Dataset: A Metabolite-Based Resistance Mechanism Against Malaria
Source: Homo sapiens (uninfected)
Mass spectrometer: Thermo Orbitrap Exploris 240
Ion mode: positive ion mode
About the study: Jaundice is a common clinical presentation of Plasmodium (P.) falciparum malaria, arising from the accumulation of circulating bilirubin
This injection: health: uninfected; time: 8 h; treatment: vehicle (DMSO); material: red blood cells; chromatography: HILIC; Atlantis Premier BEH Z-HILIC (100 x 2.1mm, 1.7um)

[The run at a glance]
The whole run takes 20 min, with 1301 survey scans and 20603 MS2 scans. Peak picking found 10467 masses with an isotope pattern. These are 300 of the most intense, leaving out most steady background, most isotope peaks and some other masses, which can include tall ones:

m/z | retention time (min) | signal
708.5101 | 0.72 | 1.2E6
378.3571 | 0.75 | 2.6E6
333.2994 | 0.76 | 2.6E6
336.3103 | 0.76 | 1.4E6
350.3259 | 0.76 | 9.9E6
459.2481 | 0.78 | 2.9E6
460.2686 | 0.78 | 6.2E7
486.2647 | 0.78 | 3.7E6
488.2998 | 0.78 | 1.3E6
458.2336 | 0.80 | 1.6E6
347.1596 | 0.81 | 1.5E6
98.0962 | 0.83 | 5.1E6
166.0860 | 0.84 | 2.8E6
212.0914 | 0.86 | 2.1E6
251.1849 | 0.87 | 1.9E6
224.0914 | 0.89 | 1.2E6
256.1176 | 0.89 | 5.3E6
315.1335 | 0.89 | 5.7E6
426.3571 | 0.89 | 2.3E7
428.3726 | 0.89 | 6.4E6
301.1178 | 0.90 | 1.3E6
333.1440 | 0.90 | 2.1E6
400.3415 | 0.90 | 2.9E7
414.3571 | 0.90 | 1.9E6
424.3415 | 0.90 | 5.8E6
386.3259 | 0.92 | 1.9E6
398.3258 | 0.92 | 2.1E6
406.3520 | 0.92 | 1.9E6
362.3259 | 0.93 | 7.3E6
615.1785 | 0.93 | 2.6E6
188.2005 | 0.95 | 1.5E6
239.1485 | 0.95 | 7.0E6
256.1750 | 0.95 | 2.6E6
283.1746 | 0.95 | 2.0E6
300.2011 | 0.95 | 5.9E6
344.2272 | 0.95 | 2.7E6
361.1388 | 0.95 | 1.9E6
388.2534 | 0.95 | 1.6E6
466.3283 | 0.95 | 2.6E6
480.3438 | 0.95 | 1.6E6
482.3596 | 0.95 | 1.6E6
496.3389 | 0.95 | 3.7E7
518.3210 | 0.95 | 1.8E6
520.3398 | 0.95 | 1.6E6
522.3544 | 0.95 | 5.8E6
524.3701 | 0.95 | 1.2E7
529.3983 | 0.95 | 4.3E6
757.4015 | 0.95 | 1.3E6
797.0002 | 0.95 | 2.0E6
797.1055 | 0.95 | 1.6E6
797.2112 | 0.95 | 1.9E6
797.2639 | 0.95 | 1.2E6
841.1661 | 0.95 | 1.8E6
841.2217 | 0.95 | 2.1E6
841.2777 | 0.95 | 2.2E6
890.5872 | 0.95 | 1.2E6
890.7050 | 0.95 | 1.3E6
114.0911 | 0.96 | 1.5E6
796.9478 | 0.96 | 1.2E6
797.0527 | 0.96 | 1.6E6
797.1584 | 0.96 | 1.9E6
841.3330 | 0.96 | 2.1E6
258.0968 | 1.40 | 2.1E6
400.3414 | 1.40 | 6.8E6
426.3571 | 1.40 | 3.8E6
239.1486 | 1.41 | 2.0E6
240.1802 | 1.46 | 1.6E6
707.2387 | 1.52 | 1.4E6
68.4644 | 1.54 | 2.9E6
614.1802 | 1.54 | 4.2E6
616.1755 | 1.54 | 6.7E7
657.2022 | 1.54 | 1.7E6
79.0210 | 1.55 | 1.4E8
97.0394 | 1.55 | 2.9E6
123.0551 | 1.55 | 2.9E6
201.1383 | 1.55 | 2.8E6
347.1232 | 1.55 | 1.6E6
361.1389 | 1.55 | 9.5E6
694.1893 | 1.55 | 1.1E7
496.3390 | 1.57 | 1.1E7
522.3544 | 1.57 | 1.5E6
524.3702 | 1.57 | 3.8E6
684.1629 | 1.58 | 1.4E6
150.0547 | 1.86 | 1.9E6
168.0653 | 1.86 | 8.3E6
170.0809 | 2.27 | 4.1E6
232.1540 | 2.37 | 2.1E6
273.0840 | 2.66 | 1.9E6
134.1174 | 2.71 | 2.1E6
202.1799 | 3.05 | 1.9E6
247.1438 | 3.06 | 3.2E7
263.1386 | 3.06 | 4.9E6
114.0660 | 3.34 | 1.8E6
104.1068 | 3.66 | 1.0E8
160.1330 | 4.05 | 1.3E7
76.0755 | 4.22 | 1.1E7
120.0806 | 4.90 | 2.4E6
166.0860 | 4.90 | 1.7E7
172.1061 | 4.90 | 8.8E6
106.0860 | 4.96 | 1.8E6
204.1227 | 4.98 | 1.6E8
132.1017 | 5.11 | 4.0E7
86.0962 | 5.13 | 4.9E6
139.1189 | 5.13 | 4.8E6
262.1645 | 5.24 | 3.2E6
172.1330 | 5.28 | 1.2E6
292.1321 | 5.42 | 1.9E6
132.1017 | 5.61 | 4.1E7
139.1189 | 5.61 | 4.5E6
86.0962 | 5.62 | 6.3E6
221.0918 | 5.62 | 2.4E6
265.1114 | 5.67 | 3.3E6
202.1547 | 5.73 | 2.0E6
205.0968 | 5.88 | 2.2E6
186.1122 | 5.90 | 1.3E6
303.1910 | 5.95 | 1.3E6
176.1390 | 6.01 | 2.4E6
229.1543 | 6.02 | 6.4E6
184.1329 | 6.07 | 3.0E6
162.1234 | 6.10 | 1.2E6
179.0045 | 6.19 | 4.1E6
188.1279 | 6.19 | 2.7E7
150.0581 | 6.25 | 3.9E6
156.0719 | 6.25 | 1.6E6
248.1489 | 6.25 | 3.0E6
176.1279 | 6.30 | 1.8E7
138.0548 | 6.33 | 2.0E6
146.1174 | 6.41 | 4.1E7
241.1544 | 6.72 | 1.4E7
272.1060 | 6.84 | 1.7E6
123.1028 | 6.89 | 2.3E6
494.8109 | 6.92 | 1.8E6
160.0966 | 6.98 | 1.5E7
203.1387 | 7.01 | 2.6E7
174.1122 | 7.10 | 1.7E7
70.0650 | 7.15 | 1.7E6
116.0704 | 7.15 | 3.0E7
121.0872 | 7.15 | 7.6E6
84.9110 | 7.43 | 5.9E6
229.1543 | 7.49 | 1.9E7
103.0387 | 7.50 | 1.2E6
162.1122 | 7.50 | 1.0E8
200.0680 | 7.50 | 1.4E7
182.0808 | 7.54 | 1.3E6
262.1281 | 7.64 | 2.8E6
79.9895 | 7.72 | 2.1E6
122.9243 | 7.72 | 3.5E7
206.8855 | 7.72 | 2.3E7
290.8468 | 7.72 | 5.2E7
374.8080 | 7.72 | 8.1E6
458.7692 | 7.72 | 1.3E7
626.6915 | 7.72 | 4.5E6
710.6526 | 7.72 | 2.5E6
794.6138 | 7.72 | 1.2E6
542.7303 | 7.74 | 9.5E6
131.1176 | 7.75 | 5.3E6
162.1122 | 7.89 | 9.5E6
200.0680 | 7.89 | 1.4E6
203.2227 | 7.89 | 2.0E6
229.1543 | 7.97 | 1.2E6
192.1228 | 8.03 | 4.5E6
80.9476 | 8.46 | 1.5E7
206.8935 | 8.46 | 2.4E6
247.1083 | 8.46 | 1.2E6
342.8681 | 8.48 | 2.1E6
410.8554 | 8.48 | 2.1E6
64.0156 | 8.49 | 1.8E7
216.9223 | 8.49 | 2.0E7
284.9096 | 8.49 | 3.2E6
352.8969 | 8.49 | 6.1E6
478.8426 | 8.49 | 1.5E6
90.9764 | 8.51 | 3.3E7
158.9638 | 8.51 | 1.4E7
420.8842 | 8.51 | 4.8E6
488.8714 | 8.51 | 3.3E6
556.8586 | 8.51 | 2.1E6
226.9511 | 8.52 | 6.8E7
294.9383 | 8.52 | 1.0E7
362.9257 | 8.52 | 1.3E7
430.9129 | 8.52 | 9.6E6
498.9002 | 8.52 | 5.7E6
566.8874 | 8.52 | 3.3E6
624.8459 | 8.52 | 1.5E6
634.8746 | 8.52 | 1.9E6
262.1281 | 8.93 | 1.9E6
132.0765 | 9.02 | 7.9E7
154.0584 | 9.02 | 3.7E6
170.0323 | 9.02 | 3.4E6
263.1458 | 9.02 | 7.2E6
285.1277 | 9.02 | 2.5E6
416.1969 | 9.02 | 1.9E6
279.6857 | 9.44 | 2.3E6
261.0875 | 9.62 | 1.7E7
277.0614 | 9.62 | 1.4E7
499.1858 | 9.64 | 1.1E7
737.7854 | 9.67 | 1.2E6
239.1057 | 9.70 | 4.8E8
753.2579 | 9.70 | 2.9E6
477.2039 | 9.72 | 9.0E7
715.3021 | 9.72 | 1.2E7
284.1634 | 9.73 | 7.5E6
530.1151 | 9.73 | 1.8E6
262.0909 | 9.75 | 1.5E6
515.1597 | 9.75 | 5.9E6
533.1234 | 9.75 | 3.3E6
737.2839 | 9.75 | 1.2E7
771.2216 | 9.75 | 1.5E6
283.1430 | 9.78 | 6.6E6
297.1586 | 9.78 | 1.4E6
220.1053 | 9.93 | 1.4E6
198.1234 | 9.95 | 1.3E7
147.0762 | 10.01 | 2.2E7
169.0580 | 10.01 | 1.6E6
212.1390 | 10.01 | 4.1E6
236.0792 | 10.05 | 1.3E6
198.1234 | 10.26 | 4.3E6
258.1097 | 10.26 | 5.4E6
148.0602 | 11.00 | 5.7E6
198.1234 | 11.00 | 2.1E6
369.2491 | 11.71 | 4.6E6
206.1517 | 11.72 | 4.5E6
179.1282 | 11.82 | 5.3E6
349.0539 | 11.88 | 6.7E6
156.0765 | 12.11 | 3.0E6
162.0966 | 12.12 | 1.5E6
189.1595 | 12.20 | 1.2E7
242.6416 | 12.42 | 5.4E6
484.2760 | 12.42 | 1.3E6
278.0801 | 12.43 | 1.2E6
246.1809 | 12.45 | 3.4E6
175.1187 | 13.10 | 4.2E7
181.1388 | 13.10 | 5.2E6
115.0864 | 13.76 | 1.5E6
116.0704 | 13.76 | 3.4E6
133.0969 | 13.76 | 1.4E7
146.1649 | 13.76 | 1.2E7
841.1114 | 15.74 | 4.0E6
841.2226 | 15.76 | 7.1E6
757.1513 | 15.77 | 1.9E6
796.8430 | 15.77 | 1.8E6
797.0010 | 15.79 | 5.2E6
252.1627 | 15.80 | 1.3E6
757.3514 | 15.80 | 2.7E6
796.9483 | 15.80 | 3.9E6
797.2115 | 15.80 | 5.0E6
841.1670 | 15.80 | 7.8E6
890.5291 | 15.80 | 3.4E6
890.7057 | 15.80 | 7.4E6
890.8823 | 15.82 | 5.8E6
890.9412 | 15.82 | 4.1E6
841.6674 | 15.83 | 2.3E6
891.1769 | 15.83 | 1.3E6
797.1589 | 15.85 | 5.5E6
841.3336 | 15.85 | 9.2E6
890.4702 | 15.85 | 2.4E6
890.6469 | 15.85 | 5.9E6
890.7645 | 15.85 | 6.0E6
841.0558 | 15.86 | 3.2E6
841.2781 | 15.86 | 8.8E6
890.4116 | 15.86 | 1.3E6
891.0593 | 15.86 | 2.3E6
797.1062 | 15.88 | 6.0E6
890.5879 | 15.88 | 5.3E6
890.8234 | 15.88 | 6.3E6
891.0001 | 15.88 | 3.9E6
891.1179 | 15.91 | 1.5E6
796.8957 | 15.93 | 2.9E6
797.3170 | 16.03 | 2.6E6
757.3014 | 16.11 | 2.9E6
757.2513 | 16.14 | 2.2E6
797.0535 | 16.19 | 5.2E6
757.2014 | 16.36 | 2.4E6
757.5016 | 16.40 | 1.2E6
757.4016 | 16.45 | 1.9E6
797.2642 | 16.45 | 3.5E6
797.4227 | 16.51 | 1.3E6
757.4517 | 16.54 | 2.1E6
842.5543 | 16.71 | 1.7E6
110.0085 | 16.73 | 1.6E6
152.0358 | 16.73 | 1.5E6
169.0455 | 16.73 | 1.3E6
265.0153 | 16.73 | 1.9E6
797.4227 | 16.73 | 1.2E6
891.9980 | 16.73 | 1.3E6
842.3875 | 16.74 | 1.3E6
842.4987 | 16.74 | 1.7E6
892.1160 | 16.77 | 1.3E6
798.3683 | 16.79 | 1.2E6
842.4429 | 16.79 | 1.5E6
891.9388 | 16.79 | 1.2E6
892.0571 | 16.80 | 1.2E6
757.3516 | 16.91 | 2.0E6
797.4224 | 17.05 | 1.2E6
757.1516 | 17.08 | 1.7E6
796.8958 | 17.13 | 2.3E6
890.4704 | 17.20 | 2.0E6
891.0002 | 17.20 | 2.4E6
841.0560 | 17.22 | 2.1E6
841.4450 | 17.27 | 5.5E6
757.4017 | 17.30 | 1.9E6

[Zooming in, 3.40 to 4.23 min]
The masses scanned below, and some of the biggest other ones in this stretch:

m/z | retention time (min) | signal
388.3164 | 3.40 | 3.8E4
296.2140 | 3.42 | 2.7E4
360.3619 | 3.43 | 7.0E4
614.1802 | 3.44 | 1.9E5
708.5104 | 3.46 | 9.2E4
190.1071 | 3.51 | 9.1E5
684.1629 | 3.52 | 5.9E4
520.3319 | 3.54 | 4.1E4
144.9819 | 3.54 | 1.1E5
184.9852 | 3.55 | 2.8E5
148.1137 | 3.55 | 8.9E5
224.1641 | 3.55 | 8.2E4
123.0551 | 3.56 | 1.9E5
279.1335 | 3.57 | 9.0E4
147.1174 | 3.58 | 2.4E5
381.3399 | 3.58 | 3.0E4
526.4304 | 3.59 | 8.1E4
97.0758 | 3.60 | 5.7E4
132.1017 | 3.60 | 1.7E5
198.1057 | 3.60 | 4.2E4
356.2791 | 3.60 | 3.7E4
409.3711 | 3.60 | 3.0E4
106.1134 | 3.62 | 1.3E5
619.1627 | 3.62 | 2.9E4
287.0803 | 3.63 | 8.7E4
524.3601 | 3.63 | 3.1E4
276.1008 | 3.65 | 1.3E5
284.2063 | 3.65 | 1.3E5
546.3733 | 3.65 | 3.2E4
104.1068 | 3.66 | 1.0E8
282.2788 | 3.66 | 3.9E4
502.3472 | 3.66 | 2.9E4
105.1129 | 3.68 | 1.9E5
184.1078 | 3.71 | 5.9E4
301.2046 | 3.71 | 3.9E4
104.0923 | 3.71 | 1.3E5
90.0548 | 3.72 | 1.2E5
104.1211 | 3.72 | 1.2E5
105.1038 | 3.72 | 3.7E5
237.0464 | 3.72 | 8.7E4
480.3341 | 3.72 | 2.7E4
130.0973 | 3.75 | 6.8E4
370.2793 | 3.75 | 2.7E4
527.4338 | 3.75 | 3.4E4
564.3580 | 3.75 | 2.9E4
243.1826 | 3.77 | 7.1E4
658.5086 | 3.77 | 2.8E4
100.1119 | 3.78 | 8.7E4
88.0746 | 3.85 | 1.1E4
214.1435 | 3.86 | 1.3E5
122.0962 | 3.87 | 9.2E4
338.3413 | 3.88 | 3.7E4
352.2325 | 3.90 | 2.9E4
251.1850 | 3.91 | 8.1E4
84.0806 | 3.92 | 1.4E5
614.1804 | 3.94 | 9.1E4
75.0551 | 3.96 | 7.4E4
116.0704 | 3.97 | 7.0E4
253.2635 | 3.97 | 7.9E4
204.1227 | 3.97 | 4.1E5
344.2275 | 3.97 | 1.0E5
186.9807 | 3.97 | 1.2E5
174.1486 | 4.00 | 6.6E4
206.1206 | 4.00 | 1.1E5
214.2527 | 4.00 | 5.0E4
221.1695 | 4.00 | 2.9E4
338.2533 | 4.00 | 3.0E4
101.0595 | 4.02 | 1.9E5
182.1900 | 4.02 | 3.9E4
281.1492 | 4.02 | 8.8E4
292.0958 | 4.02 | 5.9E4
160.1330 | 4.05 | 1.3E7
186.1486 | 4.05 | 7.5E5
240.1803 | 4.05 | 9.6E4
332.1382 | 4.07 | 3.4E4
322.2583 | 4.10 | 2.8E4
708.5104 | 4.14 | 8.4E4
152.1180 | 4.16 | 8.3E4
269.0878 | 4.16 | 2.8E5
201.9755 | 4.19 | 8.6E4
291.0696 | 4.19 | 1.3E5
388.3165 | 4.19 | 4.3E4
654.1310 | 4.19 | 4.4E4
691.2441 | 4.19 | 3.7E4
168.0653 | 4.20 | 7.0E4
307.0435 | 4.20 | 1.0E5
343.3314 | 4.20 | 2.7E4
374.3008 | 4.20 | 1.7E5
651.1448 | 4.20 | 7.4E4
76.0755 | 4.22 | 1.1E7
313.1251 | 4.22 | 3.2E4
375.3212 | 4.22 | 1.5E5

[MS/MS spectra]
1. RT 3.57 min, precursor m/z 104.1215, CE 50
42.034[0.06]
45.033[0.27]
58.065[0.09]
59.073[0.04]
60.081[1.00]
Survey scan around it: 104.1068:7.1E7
Formula: undetermined. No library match. The spectrum may be mixed.

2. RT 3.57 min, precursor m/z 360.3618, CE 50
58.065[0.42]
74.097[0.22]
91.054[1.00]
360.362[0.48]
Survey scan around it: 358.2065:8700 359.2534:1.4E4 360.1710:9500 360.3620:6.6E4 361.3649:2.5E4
[M]+ of C25H46N; a weak lead is Cetalkonium, CCCCCCCCCCCCCCCC[N+](C)(C)Cc1ccccc1 or something close to it.
Peak formulas, by exact mass:
- 360.362 = C25H46N+ precursor
- 91.054 = C7H7+
- 74.097 = C4H12N+
- 58.065 = C3H8N+

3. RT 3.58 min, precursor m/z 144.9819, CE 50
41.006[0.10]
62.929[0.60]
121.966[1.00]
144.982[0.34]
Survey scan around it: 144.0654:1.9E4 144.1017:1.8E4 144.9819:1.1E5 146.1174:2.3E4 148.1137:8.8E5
Likely inorganic or metal-containing ion. A better scan would help confirm this.

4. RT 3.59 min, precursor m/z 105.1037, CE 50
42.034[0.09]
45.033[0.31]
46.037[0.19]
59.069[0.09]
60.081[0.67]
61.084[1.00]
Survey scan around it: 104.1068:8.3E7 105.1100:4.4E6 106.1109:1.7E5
By mass alone: 60.081 C3H10N+, 45.033 C2H5O+. Formula: undetermined. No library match. The spectrum may be mixed.

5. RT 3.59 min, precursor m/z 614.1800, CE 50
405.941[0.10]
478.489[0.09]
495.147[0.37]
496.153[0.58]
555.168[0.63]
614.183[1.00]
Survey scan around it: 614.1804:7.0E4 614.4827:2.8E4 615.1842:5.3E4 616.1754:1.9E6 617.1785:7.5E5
Candidate ion formulas, none certain: C37H28NO8+, score 0.20. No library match.

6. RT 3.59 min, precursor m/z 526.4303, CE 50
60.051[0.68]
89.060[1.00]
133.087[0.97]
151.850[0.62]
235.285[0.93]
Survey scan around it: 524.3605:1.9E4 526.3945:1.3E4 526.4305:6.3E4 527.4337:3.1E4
Tentative composition C27H60NO8+. A better scan would help confirm this. Much of the strong signal is not assigned to this ion.

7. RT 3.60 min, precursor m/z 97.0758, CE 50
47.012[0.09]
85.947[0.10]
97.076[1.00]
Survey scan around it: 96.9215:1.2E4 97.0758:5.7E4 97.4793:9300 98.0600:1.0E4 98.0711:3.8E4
Ion formula C5H9N2+; adduct and structure open. A better scan would help confirm this.

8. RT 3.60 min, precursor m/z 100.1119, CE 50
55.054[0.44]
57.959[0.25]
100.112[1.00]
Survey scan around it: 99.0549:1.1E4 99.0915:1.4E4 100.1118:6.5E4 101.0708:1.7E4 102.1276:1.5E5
Ion formula C6H14N+; adduct and structure open. A better scan would help confirm this.
Peak formulas, by exact mass:
- 100.112 = C6H14N+ precursor
- 55.054 = C4H7+ (loss of C2H7N)

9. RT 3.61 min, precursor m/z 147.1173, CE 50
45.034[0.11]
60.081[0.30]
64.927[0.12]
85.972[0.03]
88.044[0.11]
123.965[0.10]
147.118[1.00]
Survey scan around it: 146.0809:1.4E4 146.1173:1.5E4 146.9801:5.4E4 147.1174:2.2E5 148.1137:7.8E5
Precursor loses C3H9N to 88.044. Formula: undetermined. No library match.

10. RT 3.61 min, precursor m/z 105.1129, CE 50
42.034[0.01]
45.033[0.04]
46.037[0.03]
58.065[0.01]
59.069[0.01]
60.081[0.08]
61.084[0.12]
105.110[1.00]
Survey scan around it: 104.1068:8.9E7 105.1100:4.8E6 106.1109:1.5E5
By mass alone: 60.081 C3H10N+, 58.065 C3H8N+. Formula: undetermined. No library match.

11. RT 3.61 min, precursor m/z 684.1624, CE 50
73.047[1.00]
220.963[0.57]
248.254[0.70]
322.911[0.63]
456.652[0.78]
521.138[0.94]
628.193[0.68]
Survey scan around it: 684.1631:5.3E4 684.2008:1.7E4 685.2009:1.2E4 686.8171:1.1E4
Likely siloxane background ion. A better scan would help confirm this.

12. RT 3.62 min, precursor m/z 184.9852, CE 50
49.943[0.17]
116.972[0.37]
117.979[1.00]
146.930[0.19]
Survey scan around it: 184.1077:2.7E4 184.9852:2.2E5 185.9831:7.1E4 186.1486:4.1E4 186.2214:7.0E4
Likely inorganic or metal-containing ion.

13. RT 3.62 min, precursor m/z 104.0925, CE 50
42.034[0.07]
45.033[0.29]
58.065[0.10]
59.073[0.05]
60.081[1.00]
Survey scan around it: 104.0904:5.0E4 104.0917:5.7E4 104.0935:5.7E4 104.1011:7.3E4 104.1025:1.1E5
By mass alone: 60.081 C3H10N+, 58.065 C3H8N+, 45.033 C2H5O+. Formula: undetermined. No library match. The spectrum may be mixed.

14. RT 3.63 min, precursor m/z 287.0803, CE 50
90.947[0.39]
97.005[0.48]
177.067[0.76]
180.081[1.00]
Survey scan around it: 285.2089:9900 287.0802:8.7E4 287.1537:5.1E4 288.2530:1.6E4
Tentative composition C9H21O6P2+. A better scan would help confirm this.

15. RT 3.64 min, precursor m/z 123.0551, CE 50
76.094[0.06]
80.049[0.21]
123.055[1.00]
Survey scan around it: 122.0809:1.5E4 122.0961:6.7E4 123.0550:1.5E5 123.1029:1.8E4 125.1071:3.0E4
Ion C6H7N2O+, likely [M+H]+ of C6H6N2O; structure open. A better scan would help confirm this.
Peak formulas, by exact mass:
- 123.055 = C6H7N2O+ precursor
- 80.049 = C5H6N+ (loss of HNCO)
Structure candidates for C6H6N2O [M+H]+, most likely first:
- Nicotinamide, NC(=O)c1cccnc1 39%
- Isonicotinamide, NC(=O)c1ccncc1 9%
- 4H-pyrrolo[1,2-e][1,2,5]oxadiazine, C1=NOc2cccn2C1 4%
- not listed 48%

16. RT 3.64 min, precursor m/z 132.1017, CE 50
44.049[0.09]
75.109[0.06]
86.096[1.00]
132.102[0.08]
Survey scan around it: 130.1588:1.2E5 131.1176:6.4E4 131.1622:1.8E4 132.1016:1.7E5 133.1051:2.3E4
Ion C6H14NO2+, likely [M+H]+ of C6H13NO2; structure open. Likely class: Carboxylic acids and derivatives.
Peak formulas, by exact mass:
- 132.102 = C6H14NO2+ precursor
- 86.096 = C5H12N+ (loss of CH2O2)
- 44.049 = C2H6N+ (loss of C4H8O2)

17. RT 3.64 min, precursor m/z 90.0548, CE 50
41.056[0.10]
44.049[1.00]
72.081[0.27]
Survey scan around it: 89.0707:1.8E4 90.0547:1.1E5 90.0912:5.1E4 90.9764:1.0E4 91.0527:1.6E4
Ion C3H8NO2+, likely [M+H]+ of C3H7NO2; structure open.
Peak formulas, by exact mass:
- 44.049 = C2H6N+ (loss of CH2O2)

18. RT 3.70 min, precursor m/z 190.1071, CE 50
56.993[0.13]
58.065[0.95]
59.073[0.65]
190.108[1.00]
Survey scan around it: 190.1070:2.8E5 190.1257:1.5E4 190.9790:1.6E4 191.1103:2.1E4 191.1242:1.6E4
Ion formula C8H16NO4+; adduct and structure open.
Peak formulas, by exact mass:
- 190.108 = C8H16NO4+ precursor
- 58.065 = C3H8N+

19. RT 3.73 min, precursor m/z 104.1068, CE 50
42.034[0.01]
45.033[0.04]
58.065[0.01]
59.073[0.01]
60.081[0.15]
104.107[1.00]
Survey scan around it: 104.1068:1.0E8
Best structure, with high confidence: Choline, C[N+](C)(C)CCO (C5H14NO, [M]+). Likely class: Organonitrogen compounds.
Peak formulas, by exact mass:
- 104.107 = C5H14NO+ precursor
- 60.081 = C3H10N+ protonated trimethylamine
- 58.065 = C3H8N+ dimethyliminium
- 45.033 = C2H5O+ (loss of C3H9N)
- 42.034 = C2H4N+
Structure candidates for C5H14NO [M]+, most likely first:
- Choline, C[N+](C)(C)CCO 94%
- not listed 6%

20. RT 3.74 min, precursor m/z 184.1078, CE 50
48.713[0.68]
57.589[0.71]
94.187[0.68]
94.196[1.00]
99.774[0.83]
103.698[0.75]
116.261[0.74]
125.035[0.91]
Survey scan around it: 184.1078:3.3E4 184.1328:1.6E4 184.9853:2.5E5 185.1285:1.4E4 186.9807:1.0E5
Ion formula C8H14N3O2+; adduct and structure open. A better scan would help confirm this. Much of the strong signal is not assigned to this ion.

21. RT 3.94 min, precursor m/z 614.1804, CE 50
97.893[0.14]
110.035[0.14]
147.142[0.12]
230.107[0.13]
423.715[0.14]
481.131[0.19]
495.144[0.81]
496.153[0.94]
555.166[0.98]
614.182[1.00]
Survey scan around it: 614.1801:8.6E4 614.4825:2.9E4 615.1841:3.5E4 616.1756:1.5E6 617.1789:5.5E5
By mass alone: 110.035 C4H4N3O+. Candidate ion formulas, none certain: C24H27F3N7O9+, score 0.20. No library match.

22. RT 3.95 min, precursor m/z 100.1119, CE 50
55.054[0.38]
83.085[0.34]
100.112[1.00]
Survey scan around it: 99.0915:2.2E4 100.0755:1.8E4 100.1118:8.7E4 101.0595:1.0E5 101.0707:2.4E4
Ion formula C6H14N+; adduct and structure open.
Peak formulas, by exact mass:
- 100.112 = C6H14N+ precursor
- 83.085 = C6H11+ (loss of NH3)
- 55.054 = C4H7+ (loss of C2H7N)

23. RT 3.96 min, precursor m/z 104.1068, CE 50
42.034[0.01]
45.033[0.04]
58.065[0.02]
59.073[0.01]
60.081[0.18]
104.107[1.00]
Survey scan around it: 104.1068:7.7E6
Best structure, with high confidence: Choline, C[N+](C)(C)CCO (C5H14NO, [M]+). Likely class: Organonitrogen compounds.
Peak formulas, by exact mass:
- 104.107 = C5H14NO+ precursor
- 60.081 = C3H10N+ protonated trimethylamine
- 58.065 = C3H8N+ dimethyliminium
- 45.033 = C2H5O+ (loss of C3H9N)
- 42.034 = C2H4N+
Structure candidates for C5H14NO [M]+, most likely first:
- Choline, C[N+](C)(C)CCO 94%
- not listed 6%

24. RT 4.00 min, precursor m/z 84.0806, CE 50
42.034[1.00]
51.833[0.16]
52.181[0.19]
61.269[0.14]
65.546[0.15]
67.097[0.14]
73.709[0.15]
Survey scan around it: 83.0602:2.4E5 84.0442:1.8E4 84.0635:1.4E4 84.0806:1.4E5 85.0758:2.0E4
Ion formula C5H10N+; adduct and structure open. Possibly formed in the source.
Peak formulas, by exact mass:
- 42.034 = C2H4N+ (loss of C3H6)

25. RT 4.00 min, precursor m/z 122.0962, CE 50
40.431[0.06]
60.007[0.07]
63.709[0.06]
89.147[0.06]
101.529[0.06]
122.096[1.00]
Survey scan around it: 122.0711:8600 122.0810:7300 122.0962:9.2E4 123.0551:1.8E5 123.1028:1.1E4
Tentative composition C8H12N+. This ion alone may not settle the call.

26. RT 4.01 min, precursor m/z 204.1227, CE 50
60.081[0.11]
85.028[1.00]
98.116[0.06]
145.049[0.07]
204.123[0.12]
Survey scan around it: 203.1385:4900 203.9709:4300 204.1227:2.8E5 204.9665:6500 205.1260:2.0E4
Ion formula C9H18NO4+; adduct and structure open. Likely class: Carboxylic acids and derivatives.
Peak formulas, by exact mass:
- 204.123 = C9H18NO4+ precursor
- 145.049 = C6H9O4+ (loss of C3H9N)
- 85.028 = C4H5O2+
- 60.081 = C3H10N+

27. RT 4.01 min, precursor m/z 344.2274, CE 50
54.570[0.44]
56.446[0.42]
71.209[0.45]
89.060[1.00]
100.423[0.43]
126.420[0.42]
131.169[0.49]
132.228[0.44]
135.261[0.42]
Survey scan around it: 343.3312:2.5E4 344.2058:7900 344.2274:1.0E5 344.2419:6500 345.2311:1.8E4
Tentative composition C14H34NO8+. A better scan would help confirm this. Much of the strong signal is not assigned to this ion.

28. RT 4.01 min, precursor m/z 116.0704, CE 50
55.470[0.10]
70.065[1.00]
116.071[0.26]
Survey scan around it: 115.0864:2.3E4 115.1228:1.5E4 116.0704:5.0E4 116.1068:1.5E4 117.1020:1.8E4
Likely Proline, O=C(O)C1CCCN1 (C5H9NO2, [M+H]+). Likely class: Carboxylic acids and derivatives. A better scan would help confirm this.
Peak formulas, by exact mass:
- 116.071 = C5H10NO2+ precursor
- 70.065 = C4H8N+ pyrrolinium (proline/pyrrolidine immonium)
Structure candidates for C5H9NO2 [M+H]+, most likely first:
- Proline, O=C(O)C1CCCN1 75%
- not listed 25%

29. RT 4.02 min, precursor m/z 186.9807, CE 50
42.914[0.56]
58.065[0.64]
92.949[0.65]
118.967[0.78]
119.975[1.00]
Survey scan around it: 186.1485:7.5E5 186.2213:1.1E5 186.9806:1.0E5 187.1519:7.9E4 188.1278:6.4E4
Likely inorganic or metal-containing ion. The spectrum may be mixed.

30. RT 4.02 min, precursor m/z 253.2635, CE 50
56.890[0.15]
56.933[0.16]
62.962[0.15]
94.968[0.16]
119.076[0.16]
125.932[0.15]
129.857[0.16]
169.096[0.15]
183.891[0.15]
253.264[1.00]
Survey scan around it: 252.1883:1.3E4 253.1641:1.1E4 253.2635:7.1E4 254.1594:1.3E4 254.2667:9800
Tentative composition C16H33N2+. A better scan would help confirm this. Much of the strong signal is not assigned to this ion.

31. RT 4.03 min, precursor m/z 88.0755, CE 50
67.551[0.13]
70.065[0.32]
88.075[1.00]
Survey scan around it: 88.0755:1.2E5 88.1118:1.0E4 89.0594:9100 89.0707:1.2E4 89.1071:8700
Ion C4H10NO+, likely [M+H]+ of C4H9NO; structure open. A better scan would help confirm this.
Peak formulas, by exact mass:
- 88.075 = C4H10NO+ precursor
- 70.065 = C4H8N+ (loss of H2O)
Structure candidates for C4H9NO [M+H]+, most likely first:
- 3-aminobut-3-en-2-ol, C=C(N)C(C)O 12%
- 2-(1-Aziridinyl)ethanol, OCCN1CC1 5%
- (1-methylaziridin-2-yl)methanol, CN1CC1CO 3%
- not listed 80%

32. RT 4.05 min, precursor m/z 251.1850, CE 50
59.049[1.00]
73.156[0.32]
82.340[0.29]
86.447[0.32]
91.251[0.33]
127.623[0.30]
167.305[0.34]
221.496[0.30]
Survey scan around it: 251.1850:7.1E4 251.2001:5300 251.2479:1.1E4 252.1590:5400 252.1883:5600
Ion formula C12H27O5+; adduct and structure open. A better scan would help confirm this. Much of the strong signal is not assigned to this ion.

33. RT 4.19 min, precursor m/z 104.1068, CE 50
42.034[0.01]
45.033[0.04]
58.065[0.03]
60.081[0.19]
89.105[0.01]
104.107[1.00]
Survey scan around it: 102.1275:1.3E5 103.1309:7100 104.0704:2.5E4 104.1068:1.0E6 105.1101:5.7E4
Ion formula C5H14NO+; adduct and structure open. Likely class: Organonitrogen compounds.
Peak formulas, by exact mass:
- 104.107 = C5H14NO+ precursor
- 60.081 = C3H10N+ (loss of C2H4O)
- 58.065 = C3H8N+ (loss of C2H6O)
- 45.033 = C2H5O+ (loss of C3H9N)
- 42.034 = C2H4N+

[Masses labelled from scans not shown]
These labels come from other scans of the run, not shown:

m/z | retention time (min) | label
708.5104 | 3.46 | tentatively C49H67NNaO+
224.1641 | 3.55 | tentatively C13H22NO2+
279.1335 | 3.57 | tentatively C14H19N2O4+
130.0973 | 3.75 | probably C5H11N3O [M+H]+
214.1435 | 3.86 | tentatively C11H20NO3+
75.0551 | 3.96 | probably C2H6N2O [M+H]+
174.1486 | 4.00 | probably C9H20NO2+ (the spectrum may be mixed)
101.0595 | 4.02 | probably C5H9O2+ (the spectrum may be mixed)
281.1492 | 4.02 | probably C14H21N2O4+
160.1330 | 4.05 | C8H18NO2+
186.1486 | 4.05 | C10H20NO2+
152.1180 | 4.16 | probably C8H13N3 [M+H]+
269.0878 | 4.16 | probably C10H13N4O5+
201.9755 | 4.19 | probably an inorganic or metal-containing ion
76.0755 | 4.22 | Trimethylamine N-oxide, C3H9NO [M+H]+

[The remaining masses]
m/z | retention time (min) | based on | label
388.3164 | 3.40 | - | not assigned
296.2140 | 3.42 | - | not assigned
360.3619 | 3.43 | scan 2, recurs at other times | tentatively Cetalkonium or an isomer, C25H46N [M]+, usually a lab contaminant (perhaps background, or a peak's tail)
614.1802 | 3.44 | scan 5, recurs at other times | not assigned (perhaps background, or a peak's tail)
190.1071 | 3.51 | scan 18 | C8H16NO4+
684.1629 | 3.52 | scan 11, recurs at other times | probably a siloxane background ion (perhaps background, or a peak's tail)
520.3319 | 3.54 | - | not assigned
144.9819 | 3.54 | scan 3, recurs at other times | probably an inorganic or metal-containing ion (perhaps background, or a peak's tail)
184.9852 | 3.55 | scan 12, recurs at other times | probably an inorganic or metal-containing ion (perhaps background, or a peak's tail)
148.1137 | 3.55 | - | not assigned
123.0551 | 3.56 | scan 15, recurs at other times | probably C6H6N2O [M+H]+ (perhaps background, or a peak's tail)
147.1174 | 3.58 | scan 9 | not assigned
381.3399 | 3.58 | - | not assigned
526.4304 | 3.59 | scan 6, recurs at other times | tentatively C27H60NO8+ (the spectrum may be mixed) (perhaps background, or a peak's tail)
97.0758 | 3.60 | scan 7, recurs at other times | probably C5H9N2+ (perhaps background, or a peak's tail)
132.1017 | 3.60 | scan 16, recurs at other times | probably C6H13NO2 [M+H]+ (perhaps background, or a peak's tail)
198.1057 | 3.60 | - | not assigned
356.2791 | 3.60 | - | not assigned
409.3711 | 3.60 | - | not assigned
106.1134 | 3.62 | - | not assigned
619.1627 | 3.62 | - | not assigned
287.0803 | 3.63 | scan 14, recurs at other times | tentatively C9H21O6P2+ (perhaps background, or a peak's tail)
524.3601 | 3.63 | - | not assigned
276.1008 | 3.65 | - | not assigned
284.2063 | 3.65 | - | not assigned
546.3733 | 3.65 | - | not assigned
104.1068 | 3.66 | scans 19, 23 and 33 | Choline, C5H14NO [M]+
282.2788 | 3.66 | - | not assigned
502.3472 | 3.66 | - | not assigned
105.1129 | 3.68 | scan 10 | not assigned
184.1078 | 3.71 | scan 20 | probably C8H14N3O2+ (the spectrum may be mixed)
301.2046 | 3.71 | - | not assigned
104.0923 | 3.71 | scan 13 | not assigned
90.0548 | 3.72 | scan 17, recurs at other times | probably C3H7NO2 [M+H]+ (perhaps background, or a peak's tail)
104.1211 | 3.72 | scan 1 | not assigned
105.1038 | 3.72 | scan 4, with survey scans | probably an isotope peak of 104.1068
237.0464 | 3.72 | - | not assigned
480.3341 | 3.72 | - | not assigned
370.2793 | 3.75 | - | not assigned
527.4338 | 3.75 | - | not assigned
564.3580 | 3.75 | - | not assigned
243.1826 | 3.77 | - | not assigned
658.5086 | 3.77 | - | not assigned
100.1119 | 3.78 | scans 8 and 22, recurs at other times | probably C6H14N+ (perhaps background, or a peak's tail)
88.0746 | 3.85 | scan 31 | probably C4H9NO [M+H]+
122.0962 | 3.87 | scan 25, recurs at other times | tentatively C8H12N+ (perhaps background, or a peak's tail)
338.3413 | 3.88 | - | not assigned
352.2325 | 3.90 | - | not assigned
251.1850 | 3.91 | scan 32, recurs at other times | probably C12H27O5+ (the spectrum may be mixed) (perhaps background, or a peak's tail)
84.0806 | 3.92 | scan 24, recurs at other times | C5H10N+ (perhaps background, or a peak's tail)
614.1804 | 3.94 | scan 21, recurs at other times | not assigned (perhaps background, or a peak's tail)
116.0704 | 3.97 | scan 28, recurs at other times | likely Proline, C5H9NO2 [M+H]+ (perhaps background, or a peak's tail)
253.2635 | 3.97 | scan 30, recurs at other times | tentatively C16H33N2+ (the spectrum may be mixed) (perhaps background, or a peak's tail)
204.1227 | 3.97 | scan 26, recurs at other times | C9H18NO4+ (perhaps background, or a peak's tail)
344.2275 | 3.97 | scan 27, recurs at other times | tentatively C14H34NO8+ (the spectrum may be mixed) (perhaps background, or a peak's tail)
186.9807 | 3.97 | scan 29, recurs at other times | probably an inorganic or metal-containing ion (perhaps background, or a peak's tail)
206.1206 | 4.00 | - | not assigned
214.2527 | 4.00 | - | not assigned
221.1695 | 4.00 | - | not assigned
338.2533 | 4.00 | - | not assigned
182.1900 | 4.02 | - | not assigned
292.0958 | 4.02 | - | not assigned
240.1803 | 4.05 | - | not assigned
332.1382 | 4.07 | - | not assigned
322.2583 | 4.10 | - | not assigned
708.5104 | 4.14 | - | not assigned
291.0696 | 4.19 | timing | probably [M+Na]+ of the molecule that gives 269.0878 (C10H12N4O5)
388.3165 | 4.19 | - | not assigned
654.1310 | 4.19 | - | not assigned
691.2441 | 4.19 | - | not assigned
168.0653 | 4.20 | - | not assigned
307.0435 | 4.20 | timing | probably [M+K]+ of the molecule that gives 269.0878 (C10H12N4O5)
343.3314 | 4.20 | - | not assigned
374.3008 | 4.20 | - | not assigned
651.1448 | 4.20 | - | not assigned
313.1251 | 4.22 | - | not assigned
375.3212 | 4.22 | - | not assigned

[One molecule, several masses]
- At 4.16 min, 3 masses probably come from one molecule, C10H12N4O5: 269.0878 [M+H]+, 291.0696 [M+Na]+ and 307.0435 [M+K]+.